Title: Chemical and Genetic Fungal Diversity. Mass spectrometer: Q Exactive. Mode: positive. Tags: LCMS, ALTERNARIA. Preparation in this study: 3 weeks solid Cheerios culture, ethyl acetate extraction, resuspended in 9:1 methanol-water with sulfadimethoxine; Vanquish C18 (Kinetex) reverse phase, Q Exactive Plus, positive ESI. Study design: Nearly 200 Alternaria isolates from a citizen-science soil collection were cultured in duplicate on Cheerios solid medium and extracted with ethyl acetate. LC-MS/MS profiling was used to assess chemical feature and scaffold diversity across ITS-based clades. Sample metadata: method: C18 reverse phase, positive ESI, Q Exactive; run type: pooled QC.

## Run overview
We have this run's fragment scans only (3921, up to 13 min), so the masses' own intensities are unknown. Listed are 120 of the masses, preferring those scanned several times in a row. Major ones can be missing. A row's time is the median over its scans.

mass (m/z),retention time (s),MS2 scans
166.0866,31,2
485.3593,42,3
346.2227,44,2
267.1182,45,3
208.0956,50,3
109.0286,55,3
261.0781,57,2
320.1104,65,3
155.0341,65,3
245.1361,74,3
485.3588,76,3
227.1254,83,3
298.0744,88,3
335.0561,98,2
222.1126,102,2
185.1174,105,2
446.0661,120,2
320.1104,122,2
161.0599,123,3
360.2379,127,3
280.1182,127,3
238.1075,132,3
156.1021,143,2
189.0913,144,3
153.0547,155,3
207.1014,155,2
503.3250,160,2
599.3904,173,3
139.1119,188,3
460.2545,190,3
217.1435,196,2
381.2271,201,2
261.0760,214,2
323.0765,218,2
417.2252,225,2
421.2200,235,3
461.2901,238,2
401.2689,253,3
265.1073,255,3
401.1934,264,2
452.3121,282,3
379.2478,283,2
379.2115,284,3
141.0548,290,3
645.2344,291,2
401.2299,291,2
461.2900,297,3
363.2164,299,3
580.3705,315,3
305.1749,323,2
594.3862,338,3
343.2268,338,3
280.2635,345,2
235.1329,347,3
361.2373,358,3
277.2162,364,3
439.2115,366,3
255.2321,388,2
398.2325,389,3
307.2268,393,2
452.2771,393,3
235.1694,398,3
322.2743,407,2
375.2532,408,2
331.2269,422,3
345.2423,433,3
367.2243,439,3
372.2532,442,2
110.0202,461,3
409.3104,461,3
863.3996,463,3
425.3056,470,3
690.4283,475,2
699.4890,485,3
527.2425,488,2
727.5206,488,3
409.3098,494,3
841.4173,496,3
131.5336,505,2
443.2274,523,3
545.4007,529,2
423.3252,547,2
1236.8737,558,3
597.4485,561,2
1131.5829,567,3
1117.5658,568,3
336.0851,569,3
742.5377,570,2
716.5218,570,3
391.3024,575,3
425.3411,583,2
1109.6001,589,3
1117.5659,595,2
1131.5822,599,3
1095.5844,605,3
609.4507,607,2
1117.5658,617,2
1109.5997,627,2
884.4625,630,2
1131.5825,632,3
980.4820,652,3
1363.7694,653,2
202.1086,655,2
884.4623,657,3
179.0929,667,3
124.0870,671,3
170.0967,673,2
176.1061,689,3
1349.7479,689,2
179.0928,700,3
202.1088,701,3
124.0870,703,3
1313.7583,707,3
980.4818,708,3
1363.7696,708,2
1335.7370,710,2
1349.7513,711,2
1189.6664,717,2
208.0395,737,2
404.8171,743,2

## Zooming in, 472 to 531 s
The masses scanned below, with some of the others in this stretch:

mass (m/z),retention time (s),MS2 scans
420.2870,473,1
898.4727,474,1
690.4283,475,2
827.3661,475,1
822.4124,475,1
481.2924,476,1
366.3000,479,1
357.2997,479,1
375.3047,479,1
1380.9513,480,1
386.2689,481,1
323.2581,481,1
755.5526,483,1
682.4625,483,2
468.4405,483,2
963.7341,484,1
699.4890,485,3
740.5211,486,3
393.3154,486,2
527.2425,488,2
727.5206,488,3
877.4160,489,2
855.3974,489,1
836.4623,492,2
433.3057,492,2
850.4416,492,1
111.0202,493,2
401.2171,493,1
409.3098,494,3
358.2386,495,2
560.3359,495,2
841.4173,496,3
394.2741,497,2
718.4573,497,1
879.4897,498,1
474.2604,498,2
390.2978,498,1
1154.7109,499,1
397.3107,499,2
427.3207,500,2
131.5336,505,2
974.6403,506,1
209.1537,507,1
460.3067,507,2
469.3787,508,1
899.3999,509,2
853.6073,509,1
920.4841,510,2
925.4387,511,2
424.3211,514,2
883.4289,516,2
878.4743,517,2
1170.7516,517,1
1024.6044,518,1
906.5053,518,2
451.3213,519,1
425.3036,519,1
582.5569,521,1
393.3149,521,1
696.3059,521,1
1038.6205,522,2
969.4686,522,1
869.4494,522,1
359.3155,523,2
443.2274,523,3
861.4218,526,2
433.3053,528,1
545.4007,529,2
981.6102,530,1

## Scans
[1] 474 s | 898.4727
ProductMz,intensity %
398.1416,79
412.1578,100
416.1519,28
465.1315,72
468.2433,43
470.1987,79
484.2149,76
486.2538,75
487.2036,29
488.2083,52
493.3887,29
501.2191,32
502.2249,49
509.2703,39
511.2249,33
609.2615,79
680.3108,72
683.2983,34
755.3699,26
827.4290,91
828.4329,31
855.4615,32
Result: Formula: undetermined. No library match.

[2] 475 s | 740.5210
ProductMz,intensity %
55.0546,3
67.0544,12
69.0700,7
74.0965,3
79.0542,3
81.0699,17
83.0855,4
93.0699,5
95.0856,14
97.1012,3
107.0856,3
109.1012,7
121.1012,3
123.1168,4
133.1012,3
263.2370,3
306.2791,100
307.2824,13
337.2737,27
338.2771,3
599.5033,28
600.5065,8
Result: C41H75NO8P+; most likely C41H74NO8P as [M+H]+. No structure assigned. Likely class: Glycerophospholipids.
Peak assignments:
- 599.5033: C39H67O4+
- 337.2737: C21H37O3+
- 306.2791: C20H36NO+
- 123.1168: C9H15+
- 109.1012: C8H13+
- 95.0856: C7H11+
- 93.0699: C7H9+
- 83.0855: C6H11+
- 81.0699: C6H9+
- 69.0700: C5H9+
- 67.0544: C5H7+

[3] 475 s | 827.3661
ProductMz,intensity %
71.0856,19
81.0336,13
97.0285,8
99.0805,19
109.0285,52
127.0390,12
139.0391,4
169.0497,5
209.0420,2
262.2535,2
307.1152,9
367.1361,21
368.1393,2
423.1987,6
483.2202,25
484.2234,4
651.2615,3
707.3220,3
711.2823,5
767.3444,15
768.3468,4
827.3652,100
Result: C38H60NaO18+; most likely C38H60O18 as [M+Na]+. No structure assigned.
Peak assignments:
- 827.3652: C38H60NaO18+ precursor
- 767.3444: C36H56NaO16+ loss of C2H4O2
- 711.2823: C32H48NaO16+
- 651.2615: C30H44NaO14+
- 483.2202: C22H36NaO10+
- 423.1987: C20H32NaO8+
- 367.1361: C16H24NaO8+
- 307.1152: C14H20NaO6+
- 209.0420: C8H10NaO5+
- 169.0497: C8H9O4+
- 139.0391: C7H7O3+
- 127.0390: C6H7O3+
- 109.0285: C6H5O2+
- 99.0805: C6H11O+
- 97.0285: C5H5O2+
- 81.0336: C5H5O+
- 71.0856: C5H11+

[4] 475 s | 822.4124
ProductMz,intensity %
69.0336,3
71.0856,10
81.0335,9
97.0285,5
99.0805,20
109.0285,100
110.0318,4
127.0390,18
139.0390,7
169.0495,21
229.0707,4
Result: Comes out with scan 3, and together they fit one molecule, C38H60O18, as [M+Na]+ there and [M+NH4]+ here. The ion is then C38H64NO18+.
Peak assignments:
- 229.0707: C10H13O6+
- 169.0495: C8H9O4+
- 139.0390: C7H7O3+
- 127.0390: C6H7O3+
- 109.0285: C6H5O2+
- 99.0805: C6H11O+
- 97.0285: C5H5O2+
- 81.0335: C5H5O+
- 71.0856: C5H11+

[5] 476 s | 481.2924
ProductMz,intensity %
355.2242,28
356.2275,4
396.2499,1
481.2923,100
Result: C28H42NaO5+; most likely C28H42O5 as [M+Na]+. No structure assigned. Likely class: Prenol lipids.
Peak assignments:
- 481.2923: C28H42NaO5+ precursor
- 355.2242: C21H32NaO3+

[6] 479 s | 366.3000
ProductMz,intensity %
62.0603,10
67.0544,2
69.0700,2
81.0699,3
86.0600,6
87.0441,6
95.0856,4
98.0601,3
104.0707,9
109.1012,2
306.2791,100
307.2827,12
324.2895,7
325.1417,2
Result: C22H40NO3+; most likely C22H39NO3 as [M+H]+. No structure assigned. Likely class: Fatty Acyls.
Ranked candidates for C22H39NO3 [M+H]+:
- CCCCCC=CCC=CCCCCCCCC(=O)NCCOC(C)=O (in silico) (0.22)
- other (0.78)
Peak assignments:
- 324.2895: C20H38NO2+ loss of C2H2O
- 306.2791: C20H36NO+ loss of C2H4O2
- 104.0707: C4H10NO2+
- 87.0441: C4H7O2+
- 86.0600: C4H8NO+
- 62.0603: C2H8NO+

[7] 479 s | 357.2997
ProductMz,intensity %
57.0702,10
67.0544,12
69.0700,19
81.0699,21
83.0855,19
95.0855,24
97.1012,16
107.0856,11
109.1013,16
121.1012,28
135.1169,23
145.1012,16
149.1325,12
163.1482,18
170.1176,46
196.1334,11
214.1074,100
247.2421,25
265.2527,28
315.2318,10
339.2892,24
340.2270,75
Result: Composition C21H41O4+; not identified further. Likely class: Glycerolipids.
Peak assignments:
- 339.2892: C21H39O3+ loss of H2O
- 265.2527: C18H33O+ loss of C3H8O3
- 247.2421: C18H31+
- 163.1482: C12H19+
- 149.1325: C11H17+
- 145.1012: C11H13+
- 135.1169: C10H15+
- 121.1012: C9H13+
- 109.1013: C8H13+
- 107.0856: C8H11+
- 97.1012: C7H13+
- 95.0855: C7H11+
- 83.0855: C6H11+
- 81.0699: C6H9+
- 69.0700: C5H9+
- 67.0544: C5H7+
- 57.0702: C4H9+

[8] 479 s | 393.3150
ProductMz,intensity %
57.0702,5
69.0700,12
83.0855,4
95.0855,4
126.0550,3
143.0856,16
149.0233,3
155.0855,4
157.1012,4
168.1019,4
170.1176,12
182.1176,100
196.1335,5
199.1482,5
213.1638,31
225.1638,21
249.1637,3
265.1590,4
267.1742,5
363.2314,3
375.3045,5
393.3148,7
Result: Best ion formula, uncertain: C28H41O+. This scan alone may not settle the call. Some main peaks are unassigned, so the spectrum may be mixed.

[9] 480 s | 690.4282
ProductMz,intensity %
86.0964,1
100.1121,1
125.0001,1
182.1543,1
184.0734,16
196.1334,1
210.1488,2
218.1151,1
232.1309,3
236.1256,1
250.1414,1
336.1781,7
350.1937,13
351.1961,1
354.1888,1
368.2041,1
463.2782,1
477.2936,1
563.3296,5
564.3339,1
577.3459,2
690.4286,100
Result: Level 4: C35H61N3O9 | [M+Na]+.
Peak assignments:
- 690.4286: C35H61N3NaO9+ precursor
- 577.3459: C29H50N2NaO8+
- 563.3296: C28H48N2NaO8+
- 477.2936: C24H42N2NaO6+
- 463.2782: C23H40N2NaO6+
- 354.1888: C16H29NNaO6+
- 336.1781: C16H27NNaO5+
- 250.1414: C12H21NNaO3+
- 236.1256: C11H19NNaO3+
- 232.1309: C12H19NNaO2+
- 218.1151: C11H17NNaO2+
- 210.1488: C12H20NO2+
- 196.1334: C11H18NO2+
- 100.1121: C6H14N+
- 86.0964: C5H12N+

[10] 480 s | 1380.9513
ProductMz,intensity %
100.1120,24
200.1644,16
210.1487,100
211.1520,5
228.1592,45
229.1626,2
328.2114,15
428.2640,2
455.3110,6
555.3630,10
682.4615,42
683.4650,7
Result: [2M+NH4]+ of C36H63N3O9; probably Enniatin A, CCC(C)C1C(=O)OC(C(C)C)C(=O)N(C)C(C(C)CC)C(=O)OC(C(C)C)C(=O)N(C)C(C(C)CC)C(=O)OC(C(C)C)C(=O)N1C or a near isomer. Likely class: Peptidomimetics. Another ion of the same compound would help confirm this.
Peak assignments:
- 455.3110: C24H43N2O6+
- 328.2114: C17H30NO5+
- 228.1592: C12H22NO3+
- 210.1487: C12H20NO2+
- 200.1644: C11H22NO2+
- 100.1120: C6H14N+

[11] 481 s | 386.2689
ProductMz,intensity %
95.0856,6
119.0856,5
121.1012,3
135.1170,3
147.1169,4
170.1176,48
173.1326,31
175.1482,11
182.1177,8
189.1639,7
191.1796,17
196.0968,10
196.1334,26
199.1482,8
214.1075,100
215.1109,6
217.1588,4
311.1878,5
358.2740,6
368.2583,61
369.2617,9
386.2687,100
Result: C24H36NO3+; most likely C24H35NO3 as [M+H]+. No structure assigned.
Peak assignments:
- 386.2687: C24H36NO3+ precursor
- 368.2583: C24H34NO2+ loss of H2O
- 358.2740: C23H36NO2+ loss of CO
- 217.1588: C15H21O+
- 199.1482: C15H19+
- 196.1334: C11H18NO2+
- 196.0968: C10H14NO3+
- 191.1796: C14H23+
- 189.1639: C14H21+
- 182.1177: C10H16NO2+
- 175.1482: C13H19+
- 173.1326: C13H17+
- 170.1176: C9H16NO2+
- 119.0856: C9H11+
- 95.0856: C7H11+

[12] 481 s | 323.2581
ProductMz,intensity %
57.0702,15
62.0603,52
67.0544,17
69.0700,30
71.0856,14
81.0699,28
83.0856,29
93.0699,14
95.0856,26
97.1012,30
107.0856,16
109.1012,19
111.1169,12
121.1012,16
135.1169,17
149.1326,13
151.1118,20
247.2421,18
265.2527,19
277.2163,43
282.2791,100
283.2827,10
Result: C20H35O3+; most likely C20H34O3 as [M+H]+. No structure assigned.
Peak assignments:
- 277.2163: C18H29O2+ loss of C2H6O
- 265.2527: C18H33O+ loss of C2H2O2
- 247.2421: C18H31+ loss of C2H4O3
- 151.1118: C10H15O+
- 149.1326: C11H17+
- 135.1169: C10H15+
- 121.1012: C9H13+
- 111.1169: C8H15+
- 109.1012: C8H13+
- 107.0856: C8H11+
- 97.1012: C7H13+
- 95.0856: C7H11+
- 93.0699: C7H9+
- 83.0856: C6H11+
- 81.0699: C6H9+
- 71.0856: C5H11+
- 69.0700: C5H9+
- 67.0544: C5H7+
- 57.0702: C4H9+

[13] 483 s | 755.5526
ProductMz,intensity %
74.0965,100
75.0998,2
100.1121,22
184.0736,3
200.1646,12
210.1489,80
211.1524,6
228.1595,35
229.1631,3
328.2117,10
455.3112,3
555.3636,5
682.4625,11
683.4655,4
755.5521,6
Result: By mass alone: 100.1121 C6H14N+, 74.0965 C4H12N+. Ranked ion formulas (unconfirmed): C40H75N4O9+, score 0.28. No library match.

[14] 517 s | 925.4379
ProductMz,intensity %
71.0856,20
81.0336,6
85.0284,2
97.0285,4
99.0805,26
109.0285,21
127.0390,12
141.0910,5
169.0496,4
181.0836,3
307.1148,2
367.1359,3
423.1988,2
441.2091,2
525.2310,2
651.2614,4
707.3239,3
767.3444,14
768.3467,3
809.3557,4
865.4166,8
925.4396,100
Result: Best ion formula, uncertain: C44H70NaO19+.
Peak assignments:
- 925.4396: C44H70NaO19+ precursor
- 865.4166: C42H66NaO17+ loss of C2H4O2
- 809.3557: C38H58NaO17+
- 767.3444: C36H56NaO16+
- 707.3239: C34H52NaO14+
- 651.2614: C30H44NaO14+
- 525.2310: C24H38NaO11+
- 441.2091: C20H34NaO9+
- 423.1988: C20H32NaO8+
- 367.1359: C16H24NaO8+
- 307.1148: C14H20NaO6+
- 181.0836: C8H14NaO3+
- 169.0496: C8H9O4+
- 141.0910: C8H13O2+
- 127.0390: C6H7O3+
- 109.0285: C6H5O2+
- 99.0805: C6H11O+
- 97.0285: C5H5O2+
- 85.0284: C4H5O2+
- 81.0336: C5H5O+
- 71.0856: C5H11+

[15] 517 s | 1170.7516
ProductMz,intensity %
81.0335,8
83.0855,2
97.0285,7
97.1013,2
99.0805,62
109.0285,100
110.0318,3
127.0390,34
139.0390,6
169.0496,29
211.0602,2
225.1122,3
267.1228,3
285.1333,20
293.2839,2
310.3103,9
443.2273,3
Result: Best ion formula, uncertain: C62H108NO19+.
Peak assignments:
- 310.3103: C20H40NO+
- 285.1333: C14H21O6+
- 169.0496: C8H9O4+
- 139.0390: C7H7O3+
- 127.0390: C6H7O3+
- 109.0285: C6H5O2+
- 99.0805: C6H11O+
- 97.0285: C5H5O2+
- 81.0335: C5H5O+

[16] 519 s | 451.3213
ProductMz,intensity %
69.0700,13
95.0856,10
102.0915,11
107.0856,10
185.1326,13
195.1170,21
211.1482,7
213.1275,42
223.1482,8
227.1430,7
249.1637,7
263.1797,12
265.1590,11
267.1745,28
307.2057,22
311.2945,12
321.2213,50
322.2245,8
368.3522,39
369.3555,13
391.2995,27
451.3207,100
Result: Best ion formula, uncertain: C30H43O3+.
Peak assignments:
- 451.3207: C30H43O3+ precursor
- 391.2995: C28H39O+ loss of C2H4O2
- 321.2213: C23H29O+
- 307.2057: C22H27O+
- 267.1745: C19H23O+
- 265.1590: C19H21O+
- 263.1797: C20H23+
- 249.1637: C19H21+
- 227.1430: C16H19O+
- 223.1482: C17H19+
- 213.1275: C15H17O+
- 211.1482: C16H19+
- 195.1170: C15H15+
- 185.1326: C14H17+
- 107.0856: C8H11+
- 95.0856: C7H11+
- 69.0700: C5H9+

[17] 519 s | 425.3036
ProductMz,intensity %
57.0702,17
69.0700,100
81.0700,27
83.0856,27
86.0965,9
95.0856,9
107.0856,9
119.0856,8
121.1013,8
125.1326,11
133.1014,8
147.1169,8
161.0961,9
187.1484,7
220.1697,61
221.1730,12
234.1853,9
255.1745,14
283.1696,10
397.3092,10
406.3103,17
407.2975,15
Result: Composition C28H41O3+; not identified further. This scan alone may not settle the call.
Peak assignments:
- 397.3092: C27H41O2+ loss of CO
- 283.1696: C19H23O2+
- 255.1745: C18H23O+
- 187.1484: C14H19+
- 161.0961: C11H13O+
- 147.1169: C11H15+
- 133.1014: C10H13+
- 125.1326: C9H17+
- 121.1013: C9H13+
- 119.0856: C9H11+
- 107.0856: C8H11+
- 95.0856: C7H11+
- 83.0856: C6H11+
- 81.0700: C6H9+
- 69.0700: C5H9+
- 57.0702: C4H9+

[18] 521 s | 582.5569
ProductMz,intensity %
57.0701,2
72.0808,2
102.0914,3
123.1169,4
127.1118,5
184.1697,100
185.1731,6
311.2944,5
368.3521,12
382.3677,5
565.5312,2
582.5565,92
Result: Best ion formula, uncertain: C35H72N3O3+. This scan alone may not settle the call.
Peak assignments:
- 582.5565: C35H72N3O3+ precursor
- 382.3677: C24H48NO2+
- 368.3521: C23H46NO2+
- 311.2944: C20H39O2+
- 184.1697: C11H22NO+
- 127.1118: C8H15O+

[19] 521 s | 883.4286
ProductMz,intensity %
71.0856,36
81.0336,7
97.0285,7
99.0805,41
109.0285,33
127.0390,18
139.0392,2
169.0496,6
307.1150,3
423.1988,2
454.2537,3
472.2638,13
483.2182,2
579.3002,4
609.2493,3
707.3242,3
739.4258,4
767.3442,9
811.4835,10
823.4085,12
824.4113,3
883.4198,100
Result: Losses from the precursor: C2H4O2 to 823.4085. By mass alone: 169.0496 C8H9O4+, 139.0392 C7H7O3+, 127.0390 C6H7O3+, 109.0285 C6H5O2+, 99.0805 C6H11O+, 97.0285 C5H5O2+, 81.0336 C5H5O+, 71.0856 C5H11+. Formula: undetermined. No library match.

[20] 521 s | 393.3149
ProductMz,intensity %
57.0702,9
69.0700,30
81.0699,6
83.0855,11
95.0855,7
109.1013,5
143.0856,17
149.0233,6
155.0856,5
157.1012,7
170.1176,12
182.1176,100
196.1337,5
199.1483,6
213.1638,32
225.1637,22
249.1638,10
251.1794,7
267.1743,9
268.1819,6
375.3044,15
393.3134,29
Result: Composition C28H41O+; not identified further. This scan alone may not settle the call.
Peak assignments:
- 393.3134: C28H41O+ precursor
- 375.3044: C28H39+ loss of H2O
- 267.1743: C19H23O+
- 251.1794: C19H23+
- 249.1638: C19H21+
- 225.1637: C17H21+
- 213.1638: C16H21+
- 199.1483: C15H19+
- 157.1012: C12H13+
- 155.0856: C12H11+
- 143.0856: C11H11+
- 109.1013: C8H13+
- 95.0855: C7H11+
- 83.0855: C6H11+
- 81.0699: C6H9+
- 69.0700: C5H9+
- 57.0702: C4H9+

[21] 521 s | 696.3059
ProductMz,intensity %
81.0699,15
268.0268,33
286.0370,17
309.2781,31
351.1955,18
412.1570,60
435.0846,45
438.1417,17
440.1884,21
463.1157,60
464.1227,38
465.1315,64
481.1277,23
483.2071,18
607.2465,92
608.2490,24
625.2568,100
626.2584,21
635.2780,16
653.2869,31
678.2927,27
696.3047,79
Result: Best formula C35H41F3N7O3P as [M+H]+; not identified further.
Peak assignments:
- 696.3047: C35H42F3N7O3P+ precursor
- 625.2568: C33H37F3N4O3P+ loss of C2H5N3
- 465.1315: C21H21F3N4O3P+
- 463.1157: C21H19F3N4O3P+
- 435.0846: C19H15F3N4O3P+
- 81.0699: C6H9+

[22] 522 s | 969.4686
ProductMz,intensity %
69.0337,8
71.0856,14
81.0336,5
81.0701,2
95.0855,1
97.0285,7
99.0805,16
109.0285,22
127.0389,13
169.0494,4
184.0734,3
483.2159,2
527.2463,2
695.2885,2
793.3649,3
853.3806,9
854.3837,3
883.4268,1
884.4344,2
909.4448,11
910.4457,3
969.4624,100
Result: Best ion formula, uncertain: C46H74NaO20+.
Peak assignments:
- 969.4624: C46H74NaO20+ precursor
- 909.4448: C44H70NaO18+ loss of C2H4O2
- 853.3806: C40H62NaO18+
- 793.3649: C38H58NaO16+
- 695.2885: C32H48NaO15+
- 169.0494: C8H9O4+
- 127.0389: C6H7O3+
- 109.0285: C6H5O2+
- 99.0805: C6H11O+
- 97.0285: C5H5O2+
- 95.0855: C7H11+
- 81.0701: C6H9+
- 81.0336: C5H5O+
- 71.0856: C5H11+
- 69.0337: C4H5O+

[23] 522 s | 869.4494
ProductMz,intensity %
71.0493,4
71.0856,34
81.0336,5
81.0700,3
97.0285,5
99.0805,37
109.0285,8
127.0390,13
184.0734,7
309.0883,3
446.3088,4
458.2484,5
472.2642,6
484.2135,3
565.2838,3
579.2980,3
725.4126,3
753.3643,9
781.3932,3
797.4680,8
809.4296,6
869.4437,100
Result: Losses from the precursor: C2H4O2 to 809.4296. By mass alone: 127.0390 C6H7O3+, 109.0285 C6H5O2+, 99.0805 C6H11O+, 97.0285 C5H5O2+, 81.0700 C6H9+, 81.0336 C5H5O+, 71.0856 C5H11+, 71.0493 C4H7O+. Formula: undetermined. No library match.

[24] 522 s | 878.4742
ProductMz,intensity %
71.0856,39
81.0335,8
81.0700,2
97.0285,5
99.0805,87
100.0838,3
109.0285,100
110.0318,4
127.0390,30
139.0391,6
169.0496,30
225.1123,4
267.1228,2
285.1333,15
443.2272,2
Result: C42H72NO18+; most likely C42H68O18 as [M+NH4]+. No structure assigned.
Peak assignments:
- 285.1333: C14H21O6+
- 169.0496: C8H9O4+
- 139.0391: C7H7O3+
- 127.0390: C6H7O3+
- 109.0285: C6H5O2+
- 99.0805: C6H11O+
- 97.0285: C5H5O2+
- 81.0335: C5H5O+
- 71.0856: C5H11+

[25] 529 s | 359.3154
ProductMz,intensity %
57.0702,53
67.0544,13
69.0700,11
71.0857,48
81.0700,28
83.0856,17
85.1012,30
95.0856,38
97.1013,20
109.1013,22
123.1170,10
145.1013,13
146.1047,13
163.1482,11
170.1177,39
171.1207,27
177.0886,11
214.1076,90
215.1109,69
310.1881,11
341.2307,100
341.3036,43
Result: Composition C21H43O4+; not identified further.

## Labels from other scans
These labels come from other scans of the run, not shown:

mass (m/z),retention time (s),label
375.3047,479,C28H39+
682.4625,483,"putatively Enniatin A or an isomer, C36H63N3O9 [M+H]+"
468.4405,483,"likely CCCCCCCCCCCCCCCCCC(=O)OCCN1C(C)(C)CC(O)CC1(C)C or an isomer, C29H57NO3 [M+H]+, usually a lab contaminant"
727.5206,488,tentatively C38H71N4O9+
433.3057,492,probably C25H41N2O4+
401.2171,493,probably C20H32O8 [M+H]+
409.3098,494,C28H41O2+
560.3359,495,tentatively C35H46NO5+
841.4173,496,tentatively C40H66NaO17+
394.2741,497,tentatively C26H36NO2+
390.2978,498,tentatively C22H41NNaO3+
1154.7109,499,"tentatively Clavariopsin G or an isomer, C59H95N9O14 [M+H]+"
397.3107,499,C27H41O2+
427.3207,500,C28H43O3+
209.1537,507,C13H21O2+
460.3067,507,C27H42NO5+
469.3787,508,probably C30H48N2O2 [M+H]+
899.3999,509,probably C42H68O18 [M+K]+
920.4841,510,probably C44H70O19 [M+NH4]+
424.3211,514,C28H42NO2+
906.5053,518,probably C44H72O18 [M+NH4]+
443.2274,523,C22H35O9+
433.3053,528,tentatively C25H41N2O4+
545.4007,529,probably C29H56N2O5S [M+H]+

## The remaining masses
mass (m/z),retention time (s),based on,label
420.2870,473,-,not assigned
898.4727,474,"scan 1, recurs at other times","not assigned (perhaps background, or a peak's tail)"
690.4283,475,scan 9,probably C35H61N3O9 [M+Na]+
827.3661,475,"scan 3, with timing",probably [M+Na]+ of the molecule that gives 822.4124 (C38H60O18)
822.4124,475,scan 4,probably C38H60O18 [M+NH4]+
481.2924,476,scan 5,probably C28H42O5 [M+Na]+
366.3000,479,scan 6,probably C22H39NO3 [M+H]+
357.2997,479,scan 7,C21H41O4+
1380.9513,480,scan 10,"likely Enniatin A or an isomer, C36H63N3O9 [2M+NH4]+"
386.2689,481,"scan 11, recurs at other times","probably C24H35NO3 [M+H]+ (perhaps background, or a peak's tail)"
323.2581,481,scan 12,probably C20H34O3 [M+H]+
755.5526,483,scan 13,not assigned
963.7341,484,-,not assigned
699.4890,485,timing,probably [M+NH4]+ of the molecule that gives 682.4625 (putatively Enniatin A or an isomer)
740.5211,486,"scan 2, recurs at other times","probably C41H74NO8P [M+H]+ (perhaps background, or a peak's tail)"
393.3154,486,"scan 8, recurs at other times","tentatively C28H41O+ (the spectrum may be mixed) (perhaps background, or a peak's tail)"
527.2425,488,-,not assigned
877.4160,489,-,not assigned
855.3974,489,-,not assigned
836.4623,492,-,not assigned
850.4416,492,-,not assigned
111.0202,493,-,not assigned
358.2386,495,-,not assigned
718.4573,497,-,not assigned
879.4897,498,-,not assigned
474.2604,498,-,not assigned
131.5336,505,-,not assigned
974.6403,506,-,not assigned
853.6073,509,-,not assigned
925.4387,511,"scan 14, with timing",probably [M+Na]+ of the molecule that gives 920.4841 (C44H70O19)
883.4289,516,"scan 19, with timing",probably [M+Na]+ of the molecule that gives 878.4743 (C42H68O18)
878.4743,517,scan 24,probably C42H68O18 [M+NH4]+
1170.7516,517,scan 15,tentatively C62H108NO19+
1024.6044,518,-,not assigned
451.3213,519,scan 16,tentatively C30H43O3+
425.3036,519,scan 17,probably C28H41O3+
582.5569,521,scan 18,tentatively C35H72N3O3+
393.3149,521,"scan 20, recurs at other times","probably C28H41O+ (perhaps background, or a peak's tail)"
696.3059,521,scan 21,probably C35H41F3N7O3P [M+H]+
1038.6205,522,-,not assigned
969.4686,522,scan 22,tentatively C46H74NaO20+
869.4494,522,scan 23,not assigned
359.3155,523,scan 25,probably C21H43O4+
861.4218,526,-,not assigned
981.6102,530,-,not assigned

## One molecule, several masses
- At 475 s, 2 masses probably come from one molecule, C38H60O18: 822.4124 [M+NH4]+ and 827.3661 [M+Na]+.
- At 483 s, 2 masses probably come from one molecule, putatively Enniatin A or an isomer (C36H63N3O9): 682.4625 [M+H]+ and 699.4890 [M+NH4]+.
- At 510 s, 2 masses probably come from one molecule, C44H70O19: 920.4841 [M+NH4]+ and 925.4387 [M+Na]+.
- At 517 s, 2 masses probably come from one molecule, C42H68O18: 878.4743 [M+NH4]+ and 883.4289 [M+Na]+.